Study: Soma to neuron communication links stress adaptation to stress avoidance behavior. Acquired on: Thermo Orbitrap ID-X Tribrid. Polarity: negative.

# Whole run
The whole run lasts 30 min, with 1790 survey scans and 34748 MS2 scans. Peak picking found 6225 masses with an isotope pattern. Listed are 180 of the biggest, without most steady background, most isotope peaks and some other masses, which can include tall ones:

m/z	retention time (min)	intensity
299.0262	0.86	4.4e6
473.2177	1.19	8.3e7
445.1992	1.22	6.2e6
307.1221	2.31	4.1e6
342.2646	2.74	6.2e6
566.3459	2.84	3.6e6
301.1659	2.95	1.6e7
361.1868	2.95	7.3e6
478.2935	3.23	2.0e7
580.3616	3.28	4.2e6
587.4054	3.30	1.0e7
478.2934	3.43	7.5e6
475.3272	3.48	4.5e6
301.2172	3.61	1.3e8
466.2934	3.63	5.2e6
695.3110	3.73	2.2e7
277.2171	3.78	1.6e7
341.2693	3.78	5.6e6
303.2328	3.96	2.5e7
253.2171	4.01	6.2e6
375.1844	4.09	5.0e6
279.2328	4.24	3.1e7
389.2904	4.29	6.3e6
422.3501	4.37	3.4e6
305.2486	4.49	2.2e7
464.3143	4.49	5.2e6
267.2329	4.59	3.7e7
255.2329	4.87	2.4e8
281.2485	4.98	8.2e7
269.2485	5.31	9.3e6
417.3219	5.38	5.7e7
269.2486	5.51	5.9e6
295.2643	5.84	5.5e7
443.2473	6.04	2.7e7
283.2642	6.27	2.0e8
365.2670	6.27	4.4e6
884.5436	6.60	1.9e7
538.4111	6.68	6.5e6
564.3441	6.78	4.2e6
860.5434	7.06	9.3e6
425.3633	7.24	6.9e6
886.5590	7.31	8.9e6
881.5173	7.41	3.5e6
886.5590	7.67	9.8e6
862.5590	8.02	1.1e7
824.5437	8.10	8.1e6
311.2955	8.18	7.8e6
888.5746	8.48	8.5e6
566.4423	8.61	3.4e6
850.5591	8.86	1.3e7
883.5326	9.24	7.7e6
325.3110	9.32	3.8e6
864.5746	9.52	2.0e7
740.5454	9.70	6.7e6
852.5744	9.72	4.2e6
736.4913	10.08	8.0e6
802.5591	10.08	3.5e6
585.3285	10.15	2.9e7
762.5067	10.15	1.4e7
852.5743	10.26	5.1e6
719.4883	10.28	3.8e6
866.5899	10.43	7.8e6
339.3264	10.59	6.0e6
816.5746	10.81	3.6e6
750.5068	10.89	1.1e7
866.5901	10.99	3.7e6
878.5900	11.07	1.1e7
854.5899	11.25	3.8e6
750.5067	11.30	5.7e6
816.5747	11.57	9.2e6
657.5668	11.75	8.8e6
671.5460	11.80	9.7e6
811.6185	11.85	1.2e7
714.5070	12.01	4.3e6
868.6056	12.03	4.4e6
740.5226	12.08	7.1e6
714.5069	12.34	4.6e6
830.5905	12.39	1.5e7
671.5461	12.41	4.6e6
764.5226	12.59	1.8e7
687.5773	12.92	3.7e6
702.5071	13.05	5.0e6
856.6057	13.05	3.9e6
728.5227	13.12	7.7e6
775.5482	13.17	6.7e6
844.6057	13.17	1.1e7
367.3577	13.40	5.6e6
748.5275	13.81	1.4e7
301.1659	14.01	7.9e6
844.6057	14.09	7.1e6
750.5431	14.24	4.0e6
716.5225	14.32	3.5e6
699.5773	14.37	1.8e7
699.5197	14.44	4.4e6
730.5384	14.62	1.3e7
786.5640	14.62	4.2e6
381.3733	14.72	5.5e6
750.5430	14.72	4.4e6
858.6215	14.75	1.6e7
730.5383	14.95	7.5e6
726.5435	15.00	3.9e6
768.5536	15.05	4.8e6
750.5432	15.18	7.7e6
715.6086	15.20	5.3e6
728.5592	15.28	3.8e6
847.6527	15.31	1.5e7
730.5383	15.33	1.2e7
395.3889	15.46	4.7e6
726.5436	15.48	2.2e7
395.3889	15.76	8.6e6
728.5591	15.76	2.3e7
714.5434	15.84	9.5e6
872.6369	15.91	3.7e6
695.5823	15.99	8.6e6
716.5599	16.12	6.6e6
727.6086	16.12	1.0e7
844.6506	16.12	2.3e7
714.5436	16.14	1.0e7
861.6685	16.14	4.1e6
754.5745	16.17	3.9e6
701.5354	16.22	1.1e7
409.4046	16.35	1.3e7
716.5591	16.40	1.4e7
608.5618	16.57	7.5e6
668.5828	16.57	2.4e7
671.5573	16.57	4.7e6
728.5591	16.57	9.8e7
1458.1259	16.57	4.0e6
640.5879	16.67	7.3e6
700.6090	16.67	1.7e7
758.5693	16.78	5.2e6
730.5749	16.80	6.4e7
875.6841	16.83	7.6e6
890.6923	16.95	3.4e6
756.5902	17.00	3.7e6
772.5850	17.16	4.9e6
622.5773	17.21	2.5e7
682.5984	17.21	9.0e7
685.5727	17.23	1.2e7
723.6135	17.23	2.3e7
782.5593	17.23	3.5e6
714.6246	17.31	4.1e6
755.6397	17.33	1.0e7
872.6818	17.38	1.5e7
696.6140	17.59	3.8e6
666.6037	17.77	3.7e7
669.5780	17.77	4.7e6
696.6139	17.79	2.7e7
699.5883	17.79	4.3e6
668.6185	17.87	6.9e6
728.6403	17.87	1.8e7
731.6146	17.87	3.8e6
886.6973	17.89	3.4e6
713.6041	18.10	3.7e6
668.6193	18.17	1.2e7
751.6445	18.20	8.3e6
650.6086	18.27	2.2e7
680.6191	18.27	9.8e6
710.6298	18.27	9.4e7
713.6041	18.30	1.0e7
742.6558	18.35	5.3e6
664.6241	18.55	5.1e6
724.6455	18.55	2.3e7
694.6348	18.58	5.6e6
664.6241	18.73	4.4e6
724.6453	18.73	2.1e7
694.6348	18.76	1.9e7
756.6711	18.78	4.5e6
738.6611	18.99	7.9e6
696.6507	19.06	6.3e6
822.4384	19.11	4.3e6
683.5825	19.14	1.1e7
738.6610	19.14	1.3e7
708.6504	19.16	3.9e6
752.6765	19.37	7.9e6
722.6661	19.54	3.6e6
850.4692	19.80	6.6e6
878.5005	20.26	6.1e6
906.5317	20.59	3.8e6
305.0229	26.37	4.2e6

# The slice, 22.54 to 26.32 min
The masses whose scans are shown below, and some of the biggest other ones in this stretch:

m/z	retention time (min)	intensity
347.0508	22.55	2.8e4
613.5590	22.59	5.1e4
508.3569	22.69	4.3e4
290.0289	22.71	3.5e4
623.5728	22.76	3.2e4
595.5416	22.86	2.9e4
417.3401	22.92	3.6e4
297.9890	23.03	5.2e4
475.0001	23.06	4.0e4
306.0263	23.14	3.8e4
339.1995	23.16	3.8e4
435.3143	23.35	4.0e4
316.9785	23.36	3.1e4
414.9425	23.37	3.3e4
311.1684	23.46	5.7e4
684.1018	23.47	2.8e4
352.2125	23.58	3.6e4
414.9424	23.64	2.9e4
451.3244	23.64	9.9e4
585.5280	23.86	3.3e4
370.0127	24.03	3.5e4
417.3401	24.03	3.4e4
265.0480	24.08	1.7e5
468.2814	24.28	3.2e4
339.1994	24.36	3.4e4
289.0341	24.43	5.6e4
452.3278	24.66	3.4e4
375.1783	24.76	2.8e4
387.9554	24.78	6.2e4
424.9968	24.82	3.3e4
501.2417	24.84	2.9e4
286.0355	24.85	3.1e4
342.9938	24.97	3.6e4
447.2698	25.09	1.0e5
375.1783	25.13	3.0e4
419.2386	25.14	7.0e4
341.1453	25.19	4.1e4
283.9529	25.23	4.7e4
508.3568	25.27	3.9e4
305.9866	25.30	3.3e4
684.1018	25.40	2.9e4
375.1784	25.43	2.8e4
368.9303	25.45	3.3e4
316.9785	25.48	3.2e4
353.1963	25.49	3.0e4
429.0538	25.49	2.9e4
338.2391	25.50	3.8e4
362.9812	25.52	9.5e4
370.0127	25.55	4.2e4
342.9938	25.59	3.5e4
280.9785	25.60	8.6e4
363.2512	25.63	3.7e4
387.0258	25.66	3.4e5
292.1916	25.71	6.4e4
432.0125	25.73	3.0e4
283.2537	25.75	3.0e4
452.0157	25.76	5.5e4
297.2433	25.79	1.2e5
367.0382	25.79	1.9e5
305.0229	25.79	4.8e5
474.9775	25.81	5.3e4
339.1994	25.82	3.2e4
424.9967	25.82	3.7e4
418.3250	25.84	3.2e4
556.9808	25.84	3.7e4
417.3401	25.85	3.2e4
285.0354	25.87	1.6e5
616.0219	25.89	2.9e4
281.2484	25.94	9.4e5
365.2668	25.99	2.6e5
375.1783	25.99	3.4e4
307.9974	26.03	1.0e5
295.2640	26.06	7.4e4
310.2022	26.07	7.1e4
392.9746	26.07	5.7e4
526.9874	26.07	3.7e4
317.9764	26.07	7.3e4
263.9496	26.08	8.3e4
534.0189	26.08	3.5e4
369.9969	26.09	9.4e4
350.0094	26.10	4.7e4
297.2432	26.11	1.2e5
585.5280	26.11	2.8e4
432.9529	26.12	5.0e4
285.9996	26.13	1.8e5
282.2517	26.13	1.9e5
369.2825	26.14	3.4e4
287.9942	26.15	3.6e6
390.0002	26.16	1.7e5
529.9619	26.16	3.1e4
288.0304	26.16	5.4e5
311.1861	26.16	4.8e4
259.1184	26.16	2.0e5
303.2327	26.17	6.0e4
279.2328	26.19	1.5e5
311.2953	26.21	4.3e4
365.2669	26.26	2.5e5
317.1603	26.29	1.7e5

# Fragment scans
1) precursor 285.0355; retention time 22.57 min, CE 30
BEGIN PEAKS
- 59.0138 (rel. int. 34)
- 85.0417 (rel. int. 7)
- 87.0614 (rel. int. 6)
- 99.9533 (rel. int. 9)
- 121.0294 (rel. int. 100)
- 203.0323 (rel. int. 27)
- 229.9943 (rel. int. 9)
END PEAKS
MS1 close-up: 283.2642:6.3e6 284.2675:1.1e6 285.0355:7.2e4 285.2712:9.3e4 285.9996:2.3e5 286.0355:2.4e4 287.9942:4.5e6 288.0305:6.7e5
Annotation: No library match. Formula candidates: C10H9N2O8-, score 0.22. The spectrum may be mixed.

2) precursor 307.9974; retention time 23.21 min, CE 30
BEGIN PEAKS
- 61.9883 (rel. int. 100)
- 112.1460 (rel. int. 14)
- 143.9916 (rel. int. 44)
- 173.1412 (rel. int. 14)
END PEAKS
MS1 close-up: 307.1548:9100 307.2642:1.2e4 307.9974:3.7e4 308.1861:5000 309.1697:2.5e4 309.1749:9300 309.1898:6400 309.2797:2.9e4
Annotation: Probably not a sample metabolite as such: salt cluster ion, C6H9NO9Na3-. This scan alone may not settle the call.

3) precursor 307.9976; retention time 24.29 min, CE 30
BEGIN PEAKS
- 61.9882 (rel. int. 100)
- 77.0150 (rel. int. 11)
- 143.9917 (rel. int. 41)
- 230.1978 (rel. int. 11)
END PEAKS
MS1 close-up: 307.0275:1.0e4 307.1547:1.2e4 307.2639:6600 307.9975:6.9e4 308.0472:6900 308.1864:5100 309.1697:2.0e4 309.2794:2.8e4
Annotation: Probably not a sample metabolite as such: salt cluster ion, C6H9NO9Na3-. This scan alone may not settle the call.

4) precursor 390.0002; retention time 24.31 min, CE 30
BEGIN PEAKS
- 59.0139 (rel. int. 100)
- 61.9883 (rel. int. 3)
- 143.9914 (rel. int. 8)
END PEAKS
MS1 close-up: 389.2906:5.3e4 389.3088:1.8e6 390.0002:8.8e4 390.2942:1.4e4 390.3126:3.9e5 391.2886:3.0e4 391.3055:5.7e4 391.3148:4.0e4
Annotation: Probably not a sample metabolite as such: salt cluster ion, C8H12NO11Na4-. The spectrum may be mixed.

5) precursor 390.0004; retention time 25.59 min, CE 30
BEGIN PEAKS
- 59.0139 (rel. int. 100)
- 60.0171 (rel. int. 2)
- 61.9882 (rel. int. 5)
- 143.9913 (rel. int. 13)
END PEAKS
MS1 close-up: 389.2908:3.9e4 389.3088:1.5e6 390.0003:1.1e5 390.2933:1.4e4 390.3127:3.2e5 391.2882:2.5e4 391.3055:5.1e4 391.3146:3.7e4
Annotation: Probably not a sample metabolite as such: salt cluster ion, C8H12NO11Na4-. The spectrum may be mixed.

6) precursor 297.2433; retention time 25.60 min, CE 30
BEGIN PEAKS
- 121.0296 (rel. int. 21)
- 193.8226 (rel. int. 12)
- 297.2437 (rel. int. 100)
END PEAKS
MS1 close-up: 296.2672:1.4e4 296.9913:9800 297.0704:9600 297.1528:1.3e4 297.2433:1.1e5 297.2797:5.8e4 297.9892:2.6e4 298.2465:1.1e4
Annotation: The ion is C18H33O3-. This scan alone may not settle the call. The spectrum may be mixed.

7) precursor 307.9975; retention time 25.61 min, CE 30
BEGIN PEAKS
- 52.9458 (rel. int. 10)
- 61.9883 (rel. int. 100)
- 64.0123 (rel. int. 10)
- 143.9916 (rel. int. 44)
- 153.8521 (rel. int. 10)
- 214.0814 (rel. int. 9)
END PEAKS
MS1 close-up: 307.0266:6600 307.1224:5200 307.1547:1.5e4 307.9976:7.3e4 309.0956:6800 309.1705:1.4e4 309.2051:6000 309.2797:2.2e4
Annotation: Probably not a sample metabolite as such: salt cluster ion, C6H9NO9Na3-.

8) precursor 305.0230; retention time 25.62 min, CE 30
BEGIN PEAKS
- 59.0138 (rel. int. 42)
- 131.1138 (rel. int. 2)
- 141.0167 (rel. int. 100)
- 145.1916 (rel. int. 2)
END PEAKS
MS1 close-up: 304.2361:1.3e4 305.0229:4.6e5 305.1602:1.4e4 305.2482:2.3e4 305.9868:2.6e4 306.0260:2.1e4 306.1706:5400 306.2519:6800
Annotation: Probably not a sample metabolite as such: salt cluster ion, C8H12O8Na3-.

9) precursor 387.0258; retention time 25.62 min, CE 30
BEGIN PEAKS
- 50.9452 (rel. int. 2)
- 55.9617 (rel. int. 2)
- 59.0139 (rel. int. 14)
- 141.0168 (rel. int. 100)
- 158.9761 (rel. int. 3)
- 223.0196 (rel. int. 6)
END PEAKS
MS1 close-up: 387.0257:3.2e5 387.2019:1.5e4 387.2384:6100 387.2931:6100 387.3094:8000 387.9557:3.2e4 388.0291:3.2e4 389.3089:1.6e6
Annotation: Probably not a sample metabolite as such: salt cluster ion, C10H15O10Na4-.

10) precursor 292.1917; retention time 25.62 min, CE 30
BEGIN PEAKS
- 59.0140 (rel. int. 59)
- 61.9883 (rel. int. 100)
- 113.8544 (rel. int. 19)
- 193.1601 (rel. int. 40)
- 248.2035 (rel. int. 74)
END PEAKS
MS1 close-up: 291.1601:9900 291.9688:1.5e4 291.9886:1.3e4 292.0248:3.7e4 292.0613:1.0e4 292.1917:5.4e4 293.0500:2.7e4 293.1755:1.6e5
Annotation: Ion formula probably C17H26NO3-. This ion alone may not settle the call. The spectrum may be mixed.
Peaks:
  193.1601 = C13H21O- loss of C4H5NO2
  59.0140 = C2H3O2-

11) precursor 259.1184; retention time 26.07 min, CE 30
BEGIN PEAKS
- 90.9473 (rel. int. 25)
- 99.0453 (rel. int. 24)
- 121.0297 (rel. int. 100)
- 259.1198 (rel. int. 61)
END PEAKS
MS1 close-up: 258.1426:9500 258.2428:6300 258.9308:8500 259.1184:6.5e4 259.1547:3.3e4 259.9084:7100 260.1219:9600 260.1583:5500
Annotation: Ion formula probably C12H19O6-.
Peaks:
  259.1198 = C12H19O6- precursor
  121.0297 = C7H5O2-
  99.0453 = C5H7O2-

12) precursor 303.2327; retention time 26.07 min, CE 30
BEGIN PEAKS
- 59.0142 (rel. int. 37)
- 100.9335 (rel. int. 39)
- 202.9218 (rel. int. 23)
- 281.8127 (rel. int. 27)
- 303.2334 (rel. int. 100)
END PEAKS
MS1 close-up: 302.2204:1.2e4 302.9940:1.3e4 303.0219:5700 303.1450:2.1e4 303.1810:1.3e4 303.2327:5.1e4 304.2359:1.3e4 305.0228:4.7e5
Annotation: The ion is C20H31O2-. This scan alone may not settle the call. The spectrum may be mixed.

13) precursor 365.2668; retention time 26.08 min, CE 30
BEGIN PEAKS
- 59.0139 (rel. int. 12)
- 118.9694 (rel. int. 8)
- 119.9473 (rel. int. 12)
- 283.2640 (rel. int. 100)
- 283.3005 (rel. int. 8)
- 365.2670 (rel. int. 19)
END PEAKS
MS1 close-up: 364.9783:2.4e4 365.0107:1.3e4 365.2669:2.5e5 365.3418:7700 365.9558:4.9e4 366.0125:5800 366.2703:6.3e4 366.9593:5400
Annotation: Ion formula probably C20H38NaO4-. This ion alone may not settle the call.
Peaks:
  365.2670 = C20H38NaO4- precursor
  283.2640 = C18H35O2- loss of C2H3NaO2
  59.0139 = C2H3O2-

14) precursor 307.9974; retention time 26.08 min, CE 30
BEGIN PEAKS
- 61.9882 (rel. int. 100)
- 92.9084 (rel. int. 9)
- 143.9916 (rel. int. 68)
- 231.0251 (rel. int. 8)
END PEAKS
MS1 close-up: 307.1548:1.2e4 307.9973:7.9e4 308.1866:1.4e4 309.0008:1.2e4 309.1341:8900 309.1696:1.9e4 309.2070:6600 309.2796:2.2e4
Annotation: Probably not a sample metabolite as such: salt cluster ion, C6H9NO9Na3-.

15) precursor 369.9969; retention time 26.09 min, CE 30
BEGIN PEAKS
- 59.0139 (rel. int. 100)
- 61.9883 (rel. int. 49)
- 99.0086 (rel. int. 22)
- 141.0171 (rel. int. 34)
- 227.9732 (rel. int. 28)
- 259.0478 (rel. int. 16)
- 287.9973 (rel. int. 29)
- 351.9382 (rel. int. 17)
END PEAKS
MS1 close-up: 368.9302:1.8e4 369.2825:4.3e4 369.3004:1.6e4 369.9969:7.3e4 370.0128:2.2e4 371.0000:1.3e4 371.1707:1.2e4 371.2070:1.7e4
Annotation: Probably not a sample metabolite as such: magnesium adduct ion, MgC16H9NO6Cl-. The spectrum may be mixed.

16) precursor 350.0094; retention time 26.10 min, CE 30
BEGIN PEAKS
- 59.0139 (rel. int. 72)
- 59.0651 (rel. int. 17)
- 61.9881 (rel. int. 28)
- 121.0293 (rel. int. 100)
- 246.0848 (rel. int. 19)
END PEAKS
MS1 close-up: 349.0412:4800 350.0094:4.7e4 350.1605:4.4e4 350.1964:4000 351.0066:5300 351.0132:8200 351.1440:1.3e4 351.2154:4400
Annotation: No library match. Formula candidates: C16H7F3NO3S-, score 0.43. The spectrum may be mixed.

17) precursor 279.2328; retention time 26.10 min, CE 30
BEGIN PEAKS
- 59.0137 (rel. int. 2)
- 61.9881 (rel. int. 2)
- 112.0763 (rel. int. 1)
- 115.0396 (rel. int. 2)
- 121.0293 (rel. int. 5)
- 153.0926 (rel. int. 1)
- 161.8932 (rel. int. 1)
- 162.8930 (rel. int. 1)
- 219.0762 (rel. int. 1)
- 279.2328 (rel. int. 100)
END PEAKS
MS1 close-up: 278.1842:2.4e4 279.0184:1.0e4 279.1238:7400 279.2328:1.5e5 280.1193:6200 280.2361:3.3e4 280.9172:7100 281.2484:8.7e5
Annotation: The ion is C18H31O2-.

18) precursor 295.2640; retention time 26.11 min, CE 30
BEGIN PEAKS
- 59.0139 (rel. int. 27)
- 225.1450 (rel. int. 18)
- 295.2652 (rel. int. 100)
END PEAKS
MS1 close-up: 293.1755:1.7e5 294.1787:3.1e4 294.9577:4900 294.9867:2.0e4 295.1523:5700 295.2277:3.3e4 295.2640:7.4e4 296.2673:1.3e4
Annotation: Ion formula probably C19H35O2-. This scan alone may not settle the call.
Peaks:
  295.2652 = C19H35O2- precursor
  59.0139 = C2H3O2-

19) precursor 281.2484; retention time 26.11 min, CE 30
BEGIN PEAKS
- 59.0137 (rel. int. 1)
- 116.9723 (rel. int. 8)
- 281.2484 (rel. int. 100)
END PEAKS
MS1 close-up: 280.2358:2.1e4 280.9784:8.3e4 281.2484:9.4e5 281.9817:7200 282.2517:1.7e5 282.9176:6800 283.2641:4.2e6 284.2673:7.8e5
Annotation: Ion formula probably C18H33O2-.

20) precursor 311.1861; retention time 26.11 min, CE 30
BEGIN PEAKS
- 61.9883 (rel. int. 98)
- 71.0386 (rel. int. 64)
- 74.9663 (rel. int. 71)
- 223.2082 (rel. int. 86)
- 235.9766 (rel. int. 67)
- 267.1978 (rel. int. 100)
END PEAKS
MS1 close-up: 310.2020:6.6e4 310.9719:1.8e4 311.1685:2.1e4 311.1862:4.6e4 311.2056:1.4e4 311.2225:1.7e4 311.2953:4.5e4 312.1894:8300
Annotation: Ion formula probably C17H27O5-. This scan alone may not settle the call. The spectrum may be mixed.

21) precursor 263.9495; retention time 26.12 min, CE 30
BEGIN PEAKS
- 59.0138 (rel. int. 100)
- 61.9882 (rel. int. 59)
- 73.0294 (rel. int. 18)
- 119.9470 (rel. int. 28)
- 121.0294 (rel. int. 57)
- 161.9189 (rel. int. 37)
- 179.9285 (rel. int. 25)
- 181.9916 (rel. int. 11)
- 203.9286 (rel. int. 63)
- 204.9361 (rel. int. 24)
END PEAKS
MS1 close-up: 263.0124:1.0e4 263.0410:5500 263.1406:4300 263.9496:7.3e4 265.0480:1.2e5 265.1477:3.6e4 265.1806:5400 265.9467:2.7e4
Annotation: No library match. No formula scored well. Losses from the precursor: C2H4O2 to 203.9286.

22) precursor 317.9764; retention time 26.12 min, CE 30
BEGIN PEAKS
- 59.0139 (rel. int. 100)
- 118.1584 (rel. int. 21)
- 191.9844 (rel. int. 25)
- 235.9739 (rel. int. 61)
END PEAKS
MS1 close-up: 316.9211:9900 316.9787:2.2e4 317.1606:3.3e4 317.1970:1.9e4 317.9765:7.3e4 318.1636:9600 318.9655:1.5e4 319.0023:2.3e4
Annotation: Probably not a sample metabolite as such: salt cluster ion, C6H11NO8PNaK-. This scan alone may not settle the call.

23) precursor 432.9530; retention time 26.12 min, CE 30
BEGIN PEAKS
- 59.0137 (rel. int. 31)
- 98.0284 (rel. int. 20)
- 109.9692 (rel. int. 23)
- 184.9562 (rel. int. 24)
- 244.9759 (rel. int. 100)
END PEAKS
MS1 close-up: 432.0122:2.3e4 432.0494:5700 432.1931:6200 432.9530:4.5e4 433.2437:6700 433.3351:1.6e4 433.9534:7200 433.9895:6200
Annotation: Reads as inorganic or metal-containing ion.

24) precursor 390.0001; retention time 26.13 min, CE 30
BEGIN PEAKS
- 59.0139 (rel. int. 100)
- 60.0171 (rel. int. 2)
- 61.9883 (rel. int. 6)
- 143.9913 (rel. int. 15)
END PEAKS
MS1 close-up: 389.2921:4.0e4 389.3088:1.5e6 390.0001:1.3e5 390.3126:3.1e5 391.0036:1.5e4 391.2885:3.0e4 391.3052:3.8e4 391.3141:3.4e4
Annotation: Probably not a sample metabolite as such: salt cluster ion, C8H12NO11Na4-. The spectrum may be mixed.

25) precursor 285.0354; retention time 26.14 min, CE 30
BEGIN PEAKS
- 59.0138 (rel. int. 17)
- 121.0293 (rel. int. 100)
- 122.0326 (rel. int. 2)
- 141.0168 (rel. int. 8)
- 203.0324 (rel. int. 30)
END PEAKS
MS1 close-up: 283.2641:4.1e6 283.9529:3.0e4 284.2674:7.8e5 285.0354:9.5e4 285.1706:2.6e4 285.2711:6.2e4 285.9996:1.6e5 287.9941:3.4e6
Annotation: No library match. Formula candidates: C10H9N2O8-, score 0.15. The spectrum may be mixed.

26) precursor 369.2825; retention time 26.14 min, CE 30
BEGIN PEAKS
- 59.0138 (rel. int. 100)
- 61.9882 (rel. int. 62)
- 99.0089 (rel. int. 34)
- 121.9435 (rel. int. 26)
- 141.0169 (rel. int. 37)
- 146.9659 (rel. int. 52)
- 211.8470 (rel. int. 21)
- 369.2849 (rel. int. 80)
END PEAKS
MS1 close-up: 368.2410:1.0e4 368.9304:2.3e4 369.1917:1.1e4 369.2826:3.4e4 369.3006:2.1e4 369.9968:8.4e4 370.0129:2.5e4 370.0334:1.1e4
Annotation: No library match. No formula scored well. The spectrum may be mixed.

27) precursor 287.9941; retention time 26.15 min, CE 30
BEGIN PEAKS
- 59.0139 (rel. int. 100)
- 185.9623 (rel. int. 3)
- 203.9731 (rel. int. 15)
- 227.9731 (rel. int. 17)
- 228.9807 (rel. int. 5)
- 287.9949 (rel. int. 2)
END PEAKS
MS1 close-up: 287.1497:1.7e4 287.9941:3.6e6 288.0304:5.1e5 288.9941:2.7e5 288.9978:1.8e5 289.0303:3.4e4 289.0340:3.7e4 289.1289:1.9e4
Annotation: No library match. Formula candidates: C8H8N3O5P2-, score 0.69. The first would be C8H9N3O5P2 as [M-H]-. If C8H8N3O5P2-: peaks explained: 227.9731 C6H4N3O3P2-, 203.9731 C4H4N3O3P2-, 59.0139 C2H3O2-. Losses from the precursor: C2H4O2 to 227.9731.

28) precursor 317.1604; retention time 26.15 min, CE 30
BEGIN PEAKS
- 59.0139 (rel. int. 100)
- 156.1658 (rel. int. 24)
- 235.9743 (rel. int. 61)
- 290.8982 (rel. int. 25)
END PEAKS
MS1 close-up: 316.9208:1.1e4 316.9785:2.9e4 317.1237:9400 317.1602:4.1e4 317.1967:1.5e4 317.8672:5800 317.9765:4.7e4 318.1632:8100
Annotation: Ion formula probably C15H25O7-. This scan alone may not settle the call. Some main peaks are unassigned, so the spectrum may be mixed. The spectrum may be mixed.

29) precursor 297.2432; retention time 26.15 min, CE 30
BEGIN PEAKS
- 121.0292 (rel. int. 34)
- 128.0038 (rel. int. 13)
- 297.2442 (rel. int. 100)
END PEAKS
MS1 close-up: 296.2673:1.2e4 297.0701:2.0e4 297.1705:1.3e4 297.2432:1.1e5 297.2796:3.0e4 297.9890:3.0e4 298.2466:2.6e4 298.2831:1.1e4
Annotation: The ion is C18H33O3-. This scan alone may not settle the call. The spectrum may be mixed.

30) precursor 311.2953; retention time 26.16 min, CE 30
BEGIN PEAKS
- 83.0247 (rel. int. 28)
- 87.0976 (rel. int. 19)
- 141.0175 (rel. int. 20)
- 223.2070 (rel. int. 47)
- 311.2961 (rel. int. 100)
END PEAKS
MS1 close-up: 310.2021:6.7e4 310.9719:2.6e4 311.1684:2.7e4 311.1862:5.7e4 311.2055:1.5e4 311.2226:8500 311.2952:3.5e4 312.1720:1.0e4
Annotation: Ion formula probably C20H39O2-. The spectrum may be mixed.

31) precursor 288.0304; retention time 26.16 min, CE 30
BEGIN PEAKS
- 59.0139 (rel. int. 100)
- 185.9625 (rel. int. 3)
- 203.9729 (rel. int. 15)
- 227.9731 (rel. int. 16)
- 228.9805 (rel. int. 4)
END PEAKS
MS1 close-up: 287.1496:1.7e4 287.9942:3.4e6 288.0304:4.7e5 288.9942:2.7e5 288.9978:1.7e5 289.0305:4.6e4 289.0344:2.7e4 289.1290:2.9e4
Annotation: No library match. Formula candidates: C7H15NO7PS-, score 0.10. The spectrum may be mixed.

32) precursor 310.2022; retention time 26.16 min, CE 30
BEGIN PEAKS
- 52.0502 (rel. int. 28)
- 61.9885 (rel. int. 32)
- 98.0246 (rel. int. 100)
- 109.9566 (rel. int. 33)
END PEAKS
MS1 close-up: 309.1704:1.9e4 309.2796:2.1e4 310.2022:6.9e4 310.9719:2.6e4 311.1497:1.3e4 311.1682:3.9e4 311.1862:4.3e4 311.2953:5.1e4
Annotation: Ion formula probably C17H28NO4-. This scan alone may not settle the call.
Peaks:
  98.0246 = C4H4NO2-

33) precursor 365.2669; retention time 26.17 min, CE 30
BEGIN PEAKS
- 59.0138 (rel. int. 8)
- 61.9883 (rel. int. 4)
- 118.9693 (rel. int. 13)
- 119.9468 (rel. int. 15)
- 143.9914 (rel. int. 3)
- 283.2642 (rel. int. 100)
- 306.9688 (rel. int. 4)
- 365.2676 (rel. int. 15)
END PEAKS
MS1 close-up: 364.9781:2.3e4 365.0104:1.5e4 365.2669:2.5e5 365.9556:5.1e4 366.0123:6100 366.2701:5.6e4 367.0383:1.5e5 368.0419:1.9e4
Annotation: Ion formula probably C20H38NaO4-. This ion alone may not settle the call.
Peaks:
  365.2676 = C20H38NaO4- precursor
  283.2642 = C18H35O2- loss of C2H3NaO2
  59.0138 = C2H3O2-

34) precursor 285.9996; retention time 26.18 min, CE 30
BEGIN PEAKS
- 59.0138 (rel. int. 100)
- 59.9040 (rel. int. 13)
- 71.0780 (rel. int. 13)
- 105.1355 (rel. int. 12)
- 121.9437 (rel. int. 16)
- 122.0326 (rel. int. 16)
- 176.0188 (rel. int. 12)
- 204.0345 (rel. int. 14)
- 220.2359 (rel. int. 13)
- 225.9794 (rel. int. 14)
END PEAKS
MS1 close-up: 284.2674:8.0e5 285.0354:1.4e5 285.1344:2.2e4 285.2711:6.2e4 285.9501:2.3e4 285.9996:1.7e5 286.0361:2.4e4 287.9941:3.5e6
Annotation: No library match. No formula scored well. Losses from the precursor: C2H4O2 to 225.9794.

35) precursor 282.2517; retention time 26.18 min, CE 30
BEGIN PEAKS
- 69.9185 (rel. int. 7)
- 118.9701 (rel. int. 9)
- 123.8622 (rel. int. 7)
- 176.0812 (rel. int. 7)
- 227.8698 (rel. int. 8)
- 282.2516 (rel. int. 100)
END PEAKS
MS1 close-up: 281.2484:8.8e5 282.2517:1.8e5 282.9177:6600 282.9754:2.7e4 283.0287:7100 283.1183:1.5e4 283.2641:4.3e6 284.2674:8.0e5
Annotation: Ion formula probably C18H33O2-. The selected precursor is its M+1 isotope peak.

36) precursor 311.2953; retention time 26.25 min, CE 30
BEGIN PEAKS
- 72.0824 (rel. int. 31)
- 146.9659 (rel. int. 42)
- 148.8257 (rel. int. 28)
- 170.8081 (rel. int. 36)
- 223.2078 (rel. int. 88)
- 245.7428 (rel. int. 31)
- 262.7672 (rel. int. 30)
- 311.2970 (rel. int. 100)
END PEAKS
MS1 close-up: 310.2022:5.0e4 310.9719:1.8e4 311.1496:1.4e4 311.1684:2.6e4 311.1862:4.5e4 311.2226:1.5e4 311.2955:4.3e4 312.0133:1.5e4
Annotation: Ion formula probably C20H39O2-. The spectrum may be mixed.

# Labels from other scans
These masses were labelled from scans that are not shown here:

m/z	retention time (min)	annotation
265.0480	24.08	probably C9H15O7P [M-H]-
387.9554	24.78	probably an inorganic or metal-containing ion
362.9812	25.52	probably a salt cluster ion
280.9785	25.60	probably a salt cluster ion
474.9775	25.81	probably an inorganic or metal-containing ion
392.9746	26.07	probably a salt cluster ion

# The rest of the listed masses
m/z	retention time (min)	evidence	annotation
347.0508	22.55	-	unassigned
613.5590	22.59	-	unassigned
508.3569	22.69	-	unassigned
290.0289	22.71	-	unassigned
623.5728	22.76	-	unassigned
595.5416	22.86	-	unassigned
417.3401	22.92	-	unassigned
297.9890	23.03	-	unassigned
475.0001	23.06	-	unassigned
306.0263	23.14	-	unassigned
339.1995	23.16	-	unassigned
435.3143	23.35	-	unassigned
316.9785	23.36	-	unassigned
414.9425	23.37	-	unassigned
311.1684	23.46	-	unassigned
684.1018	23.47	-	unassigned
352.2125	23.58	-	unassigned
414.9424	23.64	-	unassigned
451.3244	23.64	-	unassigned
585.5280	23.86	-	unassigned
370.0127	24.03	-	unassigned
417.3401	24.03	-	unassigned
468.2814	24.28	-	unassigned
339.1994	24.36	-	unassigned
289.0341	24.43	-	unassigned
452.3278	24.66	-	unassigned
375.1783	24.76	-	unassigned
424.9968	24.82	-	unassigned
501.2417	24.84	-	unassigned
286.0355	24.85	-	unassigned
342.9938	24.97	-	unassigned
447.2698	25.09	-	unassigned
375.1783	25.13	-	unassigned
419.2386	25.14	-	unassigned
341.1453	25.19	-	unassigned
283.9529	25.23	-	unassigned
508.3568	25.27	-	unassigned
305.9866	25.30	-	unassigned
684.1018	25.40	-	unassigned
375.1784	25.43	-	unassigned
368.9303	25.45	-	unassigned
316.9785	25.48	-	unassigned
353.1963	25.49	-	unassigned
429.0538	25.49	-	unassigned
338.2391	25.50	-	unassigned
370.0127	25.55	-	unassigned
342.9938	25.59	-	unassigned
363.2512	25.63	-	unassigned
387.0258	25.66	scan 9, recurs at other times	probably a salt cluster ion (perhaps background, or a peak's tail)
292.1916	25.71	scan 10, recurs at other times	tentatively C17H26NO3- (the spectrum may be mixed) (perhaps background, or a peak's tail)
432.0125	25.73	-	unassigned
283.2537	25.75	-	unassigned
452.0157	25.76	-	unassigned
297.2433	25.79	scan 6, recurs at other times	probably C18H33O3- (the spectrum may be mixed) (perhaps background, or a peak's tail)
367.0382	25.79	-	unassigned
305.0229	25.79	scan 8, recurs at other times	probably a salt cluster ion (perhaps background, or a peak's tail)
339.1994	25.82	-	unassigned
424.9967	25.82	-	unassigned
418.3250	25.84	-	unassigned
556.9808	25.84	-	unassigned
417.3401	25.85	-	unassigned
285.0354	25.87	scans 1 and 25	unassigned
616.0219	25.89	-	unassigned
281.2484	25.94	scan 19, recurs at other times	tentatively C18H33O2- (perhaps background, or a peak's tail)
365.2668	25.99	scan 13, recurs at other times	tentatively C20H38NaO4- (perhaps background, or a peak's tail)
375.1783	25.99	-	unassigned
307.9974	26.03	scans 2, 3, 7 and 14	probably a salt cluster ion
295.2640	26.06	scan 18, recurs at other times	tentatively C19H35O2- (perhaps background, or a peak's tail)
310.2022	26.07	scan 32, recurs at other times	tentatively C17H28NO4- (perhaps background, or a peak's tail)
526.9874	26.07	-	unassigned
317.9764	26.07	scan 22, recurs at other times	probably a salt cluster ion (perhaps background, or a peak's tail)
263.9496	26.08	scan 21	unassigned
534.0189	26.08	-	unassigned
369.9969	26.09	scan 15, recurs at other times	probably a magnesium adduct ion (perhaps background, or a peak's tail)
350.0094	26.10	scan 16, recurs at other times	unassigned (perhaps background, or a peak's tail)
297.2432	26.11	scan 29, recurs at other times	probably C18H33O3- (the spectrum may be mixed) (perhaps background, or a peak's tail)
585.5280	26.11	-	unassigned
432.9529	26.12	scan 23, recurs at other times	probably an inorganic or metal-containing ion (perhaps background, or a peak's tail)
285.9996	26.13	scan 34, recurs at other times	unassigned (perhaps background, or a peak's tail)
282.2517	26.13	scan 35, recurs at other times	perhaps an isotope peak of C18H33O2- (perhaps background, or a peak's tail)
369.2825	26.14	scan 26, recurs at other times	unassigned (perhaps background, or a peak's tail)
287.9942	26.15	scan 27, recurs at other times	unassigned (perhaps background, or a peak's tail)
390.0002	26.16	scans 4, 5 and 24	probably a salt cluster ion
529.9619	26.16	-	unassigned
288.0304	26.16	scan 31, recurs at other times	unassigned (perhaps background, or a peak's tail)
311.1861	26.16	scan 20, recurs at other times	tentatively C17H27O5- (the spectrum may be mixed) (perhaps background, or a peak's tail)
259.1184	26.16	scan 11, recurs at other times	tentatively C12H19O6- (perhaps background, or a peak's tail)
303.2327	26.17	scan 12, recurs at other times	probably C20H31O2- (the spectrum may be mixed) (perhaps background, or a peak's tail)
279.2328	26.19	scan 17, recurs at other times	probably C18H31O2- (perhaps background, or a peak's tail)
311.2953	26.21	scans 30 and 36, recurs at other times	tentatively C20H39O2- (the spectrum may be mixed) (perhaps background, or a peak's tail)
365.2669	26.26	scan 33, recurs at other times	tentatively C20H38NaO4- (perhaps background, or a peak's tail)
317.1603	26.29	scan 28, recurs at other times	tentatively C15H25O7- (the spectrum may be mixed) (perhaps background, or a peak's tail)